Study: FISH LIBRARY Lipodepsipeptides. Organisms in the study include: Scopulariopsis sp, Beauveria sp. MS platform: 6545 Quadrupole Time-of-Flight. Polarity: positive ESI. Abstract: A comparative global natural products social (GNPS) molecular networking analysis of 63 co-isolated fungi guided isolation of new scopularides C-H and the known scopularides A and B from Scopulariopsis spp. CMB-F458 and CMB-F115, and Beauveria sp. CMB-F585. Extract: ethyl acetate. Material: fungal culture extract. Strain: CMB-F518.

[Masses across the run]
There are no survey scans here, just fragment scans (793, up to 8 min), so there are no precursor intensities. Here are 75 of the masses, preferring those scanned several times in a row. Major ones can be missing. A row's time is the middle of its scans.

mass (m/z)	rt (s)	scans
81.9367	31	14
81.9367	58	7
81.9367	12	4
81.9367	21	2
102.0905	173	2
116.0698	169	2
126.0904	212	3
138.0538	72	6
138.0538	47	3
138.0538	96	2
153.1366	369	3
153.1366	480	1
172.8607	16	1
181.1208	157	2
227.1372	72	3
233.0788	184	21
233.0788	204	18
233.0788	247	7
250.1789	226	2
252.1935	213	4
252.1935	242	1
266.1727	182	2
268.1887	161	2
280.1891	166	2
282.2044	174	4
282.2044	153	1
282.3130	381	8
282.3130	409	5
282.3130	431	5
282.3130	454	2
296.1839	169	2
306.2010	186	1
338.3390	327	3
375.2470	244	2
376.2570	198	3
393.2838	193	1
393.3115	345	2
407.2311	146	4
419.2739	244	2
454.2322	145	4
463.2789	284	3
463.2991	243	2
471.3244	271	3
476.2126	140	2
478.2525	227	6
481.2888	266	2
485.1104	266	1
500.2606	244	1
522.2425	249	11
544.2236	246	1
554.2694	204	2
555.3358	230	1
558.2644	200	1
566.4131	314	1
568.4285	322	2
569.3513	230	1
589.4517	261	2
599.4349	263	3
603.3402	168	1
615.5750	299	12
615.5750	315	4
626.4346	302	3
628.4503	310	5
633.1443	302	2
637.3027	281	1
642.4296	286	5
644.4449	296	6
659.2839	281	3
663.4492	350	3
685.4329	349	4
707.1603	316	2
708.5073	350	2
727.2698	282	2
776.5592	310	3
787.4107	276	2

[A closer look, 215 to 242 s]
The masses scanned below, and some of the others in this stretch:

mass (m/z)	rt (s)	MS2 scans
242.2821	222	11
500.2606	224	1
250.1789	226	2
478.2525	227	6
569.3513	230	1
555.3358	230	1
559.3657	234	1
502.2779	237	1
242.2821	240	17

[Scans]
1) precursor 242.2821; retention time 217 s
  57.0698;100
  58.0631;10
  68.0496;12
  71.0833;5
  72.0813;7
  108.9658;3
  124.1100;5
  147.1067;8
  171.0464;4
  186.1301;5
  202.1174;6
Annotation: The ion is C16H36N+.
Annotated peaks: 72.0813 = C4H10N+; 58.0631 = C3H8N+; 57.0698 = C4H9+

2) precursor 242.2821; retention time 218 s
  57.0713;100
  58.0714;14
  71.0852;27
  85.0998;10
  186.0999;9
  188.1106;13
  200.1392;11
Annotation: The ion is C16H36N+. Class: Organonitrogen compounds.
Annotated peaks: 85.0998 = C6H13+; 71.0852 = C5H11+; 57.0713 = C4H9+

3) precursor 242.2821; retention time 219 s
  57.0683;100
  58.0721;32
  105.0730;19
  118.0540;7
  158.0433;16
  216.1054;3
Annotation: The ion is C16H36N+. Class: Organonitrogen compounds.
Annotated peaks: 57.0683 = C4H9+

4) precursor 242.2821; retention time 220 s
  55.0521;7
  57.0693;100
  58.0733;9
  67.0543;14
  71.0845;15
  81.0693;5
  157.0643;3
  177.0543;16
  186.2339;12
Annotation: The ion is C16H36N+. Class: Organonitrogen compounds.
Annotated peaks: 71.0845 = C5H11+; 57.0693 = C4H9+

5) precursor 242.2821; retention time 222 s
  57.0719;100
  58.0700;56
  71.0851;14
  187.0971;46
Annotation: Best ion formula, uncertain: C16H36N+. Much of the strong signal is not assigned to this ion.

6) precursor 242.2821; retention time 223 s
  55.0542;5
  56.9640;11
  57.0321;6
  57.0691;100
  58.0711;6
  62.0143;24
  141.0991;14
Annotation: The ion is C16H36N+.
Annotated peaks: 57.0691 = C4H9+; 55.0542 = C4H7+

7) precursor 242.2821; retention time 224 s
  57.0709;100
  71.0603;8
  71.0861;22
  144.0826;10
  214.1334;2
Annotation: The ion is C16H36N+.
Annotated peaks: 71.0861 = C5H11+; 57.0709 = C4H9+

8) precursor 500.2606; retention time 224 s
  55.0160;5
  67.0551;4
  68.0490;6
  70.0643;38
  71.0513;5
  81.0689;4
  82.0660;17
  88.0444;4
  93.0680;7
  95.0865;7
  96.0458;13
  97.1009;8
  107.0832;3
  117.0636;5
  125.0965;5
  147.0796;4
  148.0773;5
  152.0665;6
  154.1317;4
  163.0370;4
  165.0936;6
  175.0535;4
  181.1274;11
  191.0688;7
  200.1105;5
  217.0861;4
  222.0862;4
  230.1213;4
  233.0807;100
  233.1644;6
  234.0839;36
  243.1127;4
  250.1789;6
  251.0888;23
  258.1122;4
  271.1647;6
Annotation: Best ion formula, uncertain: C28H38NO7+.
Chance of each structure for C28H37NO7 [M+H]+: 0.46 Perinadine A, CC=CCCCCC(=O)C(C)C(=O)N1CCC2C3OC(C)C(C)c4c(C)c(O)c(C(=O)O)c(c43)OC21; 0.54 something else
Annotated peaks: 251.0888 = C13H15O5+; 250.1789 = C15H24NO2+; 233.0807 = C13H13O4+; 191.0688 = C11H11O3+; 163.0370 = C9H7O3+; 147.0796 = C10H11O+; 125.0965 = C8H13O+; 97.1009 = C7H13+; 96.0458 = C5H6NO+; 95.0865 = C7H11+; 93.0680 = C7H9+; 82.0660 = C5H8N+; 70.0643 = C4H8N+; 68.0490 = C4H6N+; 67.0551 = C5H7+; 55.0160 = C3H3O+

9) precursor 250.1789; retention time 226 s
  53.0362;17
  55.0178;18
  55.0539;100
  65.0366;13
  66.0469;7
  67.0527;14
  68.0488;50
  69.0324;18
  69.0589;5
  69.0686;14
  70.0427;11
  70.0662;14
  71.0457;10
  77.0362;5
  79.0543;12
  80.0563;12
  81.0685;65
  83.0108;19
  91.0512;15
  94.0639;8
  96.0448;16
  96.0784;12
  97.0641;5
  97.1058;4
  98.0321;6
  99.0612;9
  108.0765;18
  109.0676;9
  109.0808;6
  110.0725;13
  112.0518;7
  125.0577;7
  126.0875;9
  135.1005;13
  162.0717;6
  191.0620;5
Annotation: Best ion formula, uncertain: C15H24NO2+.
Chance of each structure for C15H23NO2 [M+H]+: 0.14 1-(2,3-dihydro-1H-pyrrol-1-yl)-2-methyldec-8-ene-1,3-dione, CC=CCCCCC(=O)C(C)C(=O)N1C=CCC1; 0.07 CC=CCCCCC1=C(C)C(=O)N2CCCC2O1; 0.04 nupharidine, CC1CCC2C(C)CCC(c3ccoc3)[N+]2([O-])C1; 0.75 something else
Annotated peaks: 125.0577 = C7H9O2+; 97.0641 = C6H9O+; 96.0448 = C5H6NO+; 94.0639 = C6H8N+; 83.0108 = C4H3O2+; 81.0685 = C6H9+; 79.0543 = C6H7+; 70.0662 = C4H8N+; 69.0686 = C5H9+; 69.0324 = C4H5O+; 68.0488 = C4H6N+; 67.0527 = C5H7+; 65.0366 = C5H5+; 55.0539 = C4H7+; 55.0178 = C3H3O+

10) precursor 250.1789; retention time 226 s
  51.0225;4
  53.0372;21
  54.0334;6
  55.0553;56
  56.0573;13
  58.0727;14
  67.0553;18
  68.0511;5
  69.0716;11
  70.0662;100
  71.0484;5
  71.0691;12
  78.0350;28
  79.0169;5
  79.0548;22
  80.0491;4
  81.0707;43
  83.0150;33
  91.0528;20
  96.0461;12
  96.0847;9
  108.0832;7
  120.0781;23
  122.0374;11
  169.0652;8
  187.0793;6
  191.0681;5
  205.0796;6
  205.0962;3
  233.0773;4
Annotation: Likely formula C15H23NO2 ([M+H]+, ion C15H24NO2+).
Chance of each structure: 0.20 1-(2,3-dihydro-1H-pyrrol-1-yl)-2-methyldec-8-ene-1,3-dione, CC=CCCCCC(=O)C(C)C(=O)N1C=CCC1 as [M+H]+; 0.16 CC=CCCCCC1=C(C)C(=O)N2CCCC2O1 as [M+H]+; 0.08 1-(2-hydroxypyrrolidin-1-yl)-2-methyldec-8-ene-1,3-dione, CC=CCCCCC(=O)C(C)C(=O)N1CCCC1O as [M+H-H2O]+; 0.56 something else
Annotated peaks: 91.0528 = C7H7+; 81.0707 = C6H9+; 79.0548 = C6H7+; 79.0169 = C5H3O+; 78.0350 = C5H4N+; 71.0484 = C4H7O+; 70.0662 = C4H8N+; 68.0511 = C4H6N+; 67.0553 = C5H7+; 55.0553 = C4H7+; 54.0334 = C3H4N+; 53.0372 = C4H5+; 51.0225 = C4H3+

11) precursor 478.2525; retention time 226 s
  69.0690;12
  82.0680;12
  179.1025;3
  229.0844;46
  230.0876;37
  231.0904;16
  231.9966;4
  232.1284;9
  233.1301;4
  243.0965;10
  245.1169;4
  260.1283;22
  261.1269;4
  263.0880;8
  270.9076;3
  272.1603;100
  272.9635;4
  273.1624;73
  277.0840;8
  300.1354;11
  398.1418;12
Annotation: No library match. Ranked ion formulas (unconfirmed): C22H41NO8P+ 0.13. By mass alone: 69.0690 C5H9+.

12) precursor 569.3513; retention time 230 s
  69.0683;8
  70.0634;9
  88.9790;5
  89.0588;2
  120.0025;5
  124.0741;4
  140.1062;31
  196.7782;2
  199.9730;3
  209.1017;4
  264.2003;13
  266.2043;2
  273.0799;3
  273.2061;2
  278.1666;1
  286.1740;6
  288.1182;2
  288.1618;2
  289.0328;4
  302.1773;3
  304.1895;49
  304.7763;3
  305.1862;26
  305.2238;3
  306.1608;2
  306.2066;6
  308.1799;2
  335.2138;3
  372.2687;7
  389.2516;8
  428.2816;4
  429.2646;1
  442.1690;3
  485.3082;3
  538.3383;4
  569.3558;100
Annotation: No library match. No confident formula. By mass alone: 70.0634 C4H8N+, 69.0683 C5H9+. Commonly read as 70.0634 (proline immonium), though other structures fit.

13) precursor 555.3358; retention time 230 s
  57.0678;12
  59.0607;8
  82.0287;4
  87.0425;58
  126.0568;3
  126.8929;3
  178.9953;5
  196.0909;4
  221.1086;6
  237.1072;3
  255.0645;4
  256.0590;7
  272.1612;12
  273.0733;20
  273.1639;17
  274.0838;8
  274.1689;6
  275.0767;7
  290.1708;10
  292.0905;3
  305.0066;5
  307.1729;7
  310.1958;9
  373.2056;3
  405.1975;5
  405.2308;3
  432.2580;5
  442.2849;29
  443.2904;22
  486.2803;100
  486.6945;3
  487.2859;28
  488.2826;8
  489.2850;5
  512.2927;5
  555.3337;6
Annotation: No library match. No confident formula. By mass alone: 87.0425 C4H7O2+, 59.0607 C2H7N2+, 57.0678 C4H9+.

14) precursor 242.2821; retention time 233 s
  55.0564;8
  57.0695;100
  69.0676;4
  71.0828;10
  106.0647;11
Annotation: The ion is C16H36N+.
Annotated peaks: 57.0695 = C4H9+

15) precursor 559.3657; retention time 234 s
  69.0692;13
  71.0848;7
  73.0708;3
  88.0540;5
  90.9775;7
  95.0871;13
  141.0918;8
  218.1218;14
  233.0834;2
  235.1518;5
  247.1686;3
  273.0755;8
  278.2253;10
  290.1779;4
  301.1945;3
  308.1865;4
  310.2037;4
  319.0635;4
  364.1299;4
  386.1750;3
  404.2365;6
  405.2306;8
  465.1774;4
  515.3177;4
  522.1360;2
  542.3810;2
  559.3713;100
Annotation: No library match. No confident formula. By mass alone: 95.0871 C7H11+, 71.0848 C5H11+, 69.0692 C5H9+.

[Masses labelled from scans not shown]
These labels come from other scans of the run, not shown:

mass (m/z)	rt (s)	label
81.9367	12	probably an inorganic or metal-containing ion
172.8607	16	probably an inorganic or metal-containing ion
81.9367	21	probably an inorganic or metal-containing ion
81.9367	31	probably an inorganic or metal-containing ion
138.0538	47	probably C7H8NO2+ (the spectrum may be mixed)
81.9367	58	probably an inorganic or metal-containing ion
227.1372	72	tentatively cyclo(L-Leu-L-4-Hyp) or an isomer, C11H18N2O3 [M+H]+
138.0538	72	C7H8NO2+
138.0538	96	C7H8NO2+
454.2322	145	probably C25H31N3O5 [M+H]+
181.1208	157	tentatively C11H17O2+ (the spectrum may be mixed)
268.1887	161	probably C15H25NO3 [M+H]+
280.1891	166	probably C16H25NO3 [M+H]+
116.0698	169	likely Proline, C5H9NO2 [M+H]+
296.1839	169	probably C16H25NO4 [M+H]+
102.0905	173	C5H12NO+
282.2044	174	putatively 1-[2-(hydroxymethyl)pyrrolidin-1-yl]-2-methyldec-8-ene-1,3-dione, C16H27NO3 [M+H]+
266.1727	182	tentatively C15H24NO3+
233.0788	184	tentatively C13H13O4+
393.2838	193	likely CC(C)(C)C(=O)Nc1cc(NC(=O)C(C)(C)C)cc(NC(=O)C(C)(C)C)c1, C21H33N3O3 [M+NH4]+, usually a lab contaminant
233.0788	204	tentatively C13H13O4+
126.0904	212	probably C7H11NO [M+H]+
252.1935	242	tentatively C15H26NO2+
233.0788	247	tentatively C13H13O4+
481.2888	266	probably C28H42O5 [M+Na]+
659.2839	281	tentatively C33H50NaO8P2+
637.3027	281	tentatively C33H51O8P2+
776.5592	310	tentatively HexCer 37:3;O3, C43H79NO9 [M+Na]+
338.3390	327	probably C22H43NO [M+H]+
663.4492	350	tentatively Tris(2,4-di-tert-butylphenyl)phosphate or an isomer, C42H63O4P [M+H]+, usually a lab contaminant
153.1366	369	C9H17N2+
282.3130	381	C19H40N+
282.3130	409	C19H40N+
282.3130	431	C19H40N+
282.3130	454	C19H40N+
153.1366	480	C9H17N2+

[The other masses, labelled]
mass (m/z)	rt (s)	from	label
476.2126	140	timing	probably [M+Na]+ of the molecule that gives 454.2322 (C25H31N3O5)
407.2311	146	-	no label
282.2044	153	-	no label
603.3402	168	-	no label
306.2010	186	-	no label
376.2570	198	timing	probably [M+H]+ of the molecule that gives 393.2838 (C21H33N3O3), usually a lab contaminant
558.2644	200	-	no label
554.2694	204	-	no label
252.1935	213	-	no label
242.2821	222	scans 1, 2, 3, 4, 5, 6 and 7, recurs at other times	C16H36N+ (perhaps background, or a peak's tail)
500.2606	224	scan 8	tentatively C28H38NO7+
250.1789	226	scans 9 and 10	probably C15H23NO2 [M+H]+
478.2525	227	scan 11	no label
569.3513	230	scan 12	no label
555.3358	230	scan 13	no label
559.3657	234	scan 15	no label
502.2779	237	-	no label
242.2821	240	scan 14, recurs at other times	C16H36N+ (perhaps background, or a peak's tail)
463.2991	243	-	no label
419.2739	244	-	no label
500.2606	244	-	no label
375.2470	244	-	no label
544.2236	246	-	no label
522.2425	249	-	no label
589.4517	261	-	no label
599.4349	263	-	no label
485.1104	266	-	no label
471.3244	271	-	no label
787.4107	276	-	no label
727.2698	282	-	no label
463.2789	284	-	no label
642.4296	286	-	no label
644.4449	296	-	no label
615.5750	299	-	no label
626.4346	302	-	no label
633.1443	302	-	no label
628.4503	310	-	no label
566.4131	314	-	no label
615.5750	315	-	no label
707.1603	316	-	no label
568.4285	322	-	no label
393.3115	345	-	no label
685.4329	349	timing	probably [M+Na]+ of the molecule that gives 663.4492 (tentatively Tris(2,4-di-tert-butylphenyl)phosphate or an isomer), usually a lab contaminant
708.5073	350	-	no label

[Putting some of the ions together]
- At 145 s, 2 masses probably come from one molecule, C25H31N3O5: 454.2322 [M+H]+ and 476.2126 [M+Na]+.
- At 193 s, 2 masses probably come from one molecule, likely CC(C)(C)C(=O)Nc1cc(NC(=O)C(C)(C)C)cc(NC(=O)C(C)(C)C)c1 (C21H33N3O3), usually a lab contaminant: 393.2838 [M+NH4]+ and 376.2570 [M+H]+.
- At 350 s, 2 masses probably come from one molecule, tentatively Tris(2,4-di-tert-butylphenyl)phosphate or an isomer (C42H63O4P), usually a lab contaminant: 663.4492 [M+H]+ and 685.4329 [M+Na]+.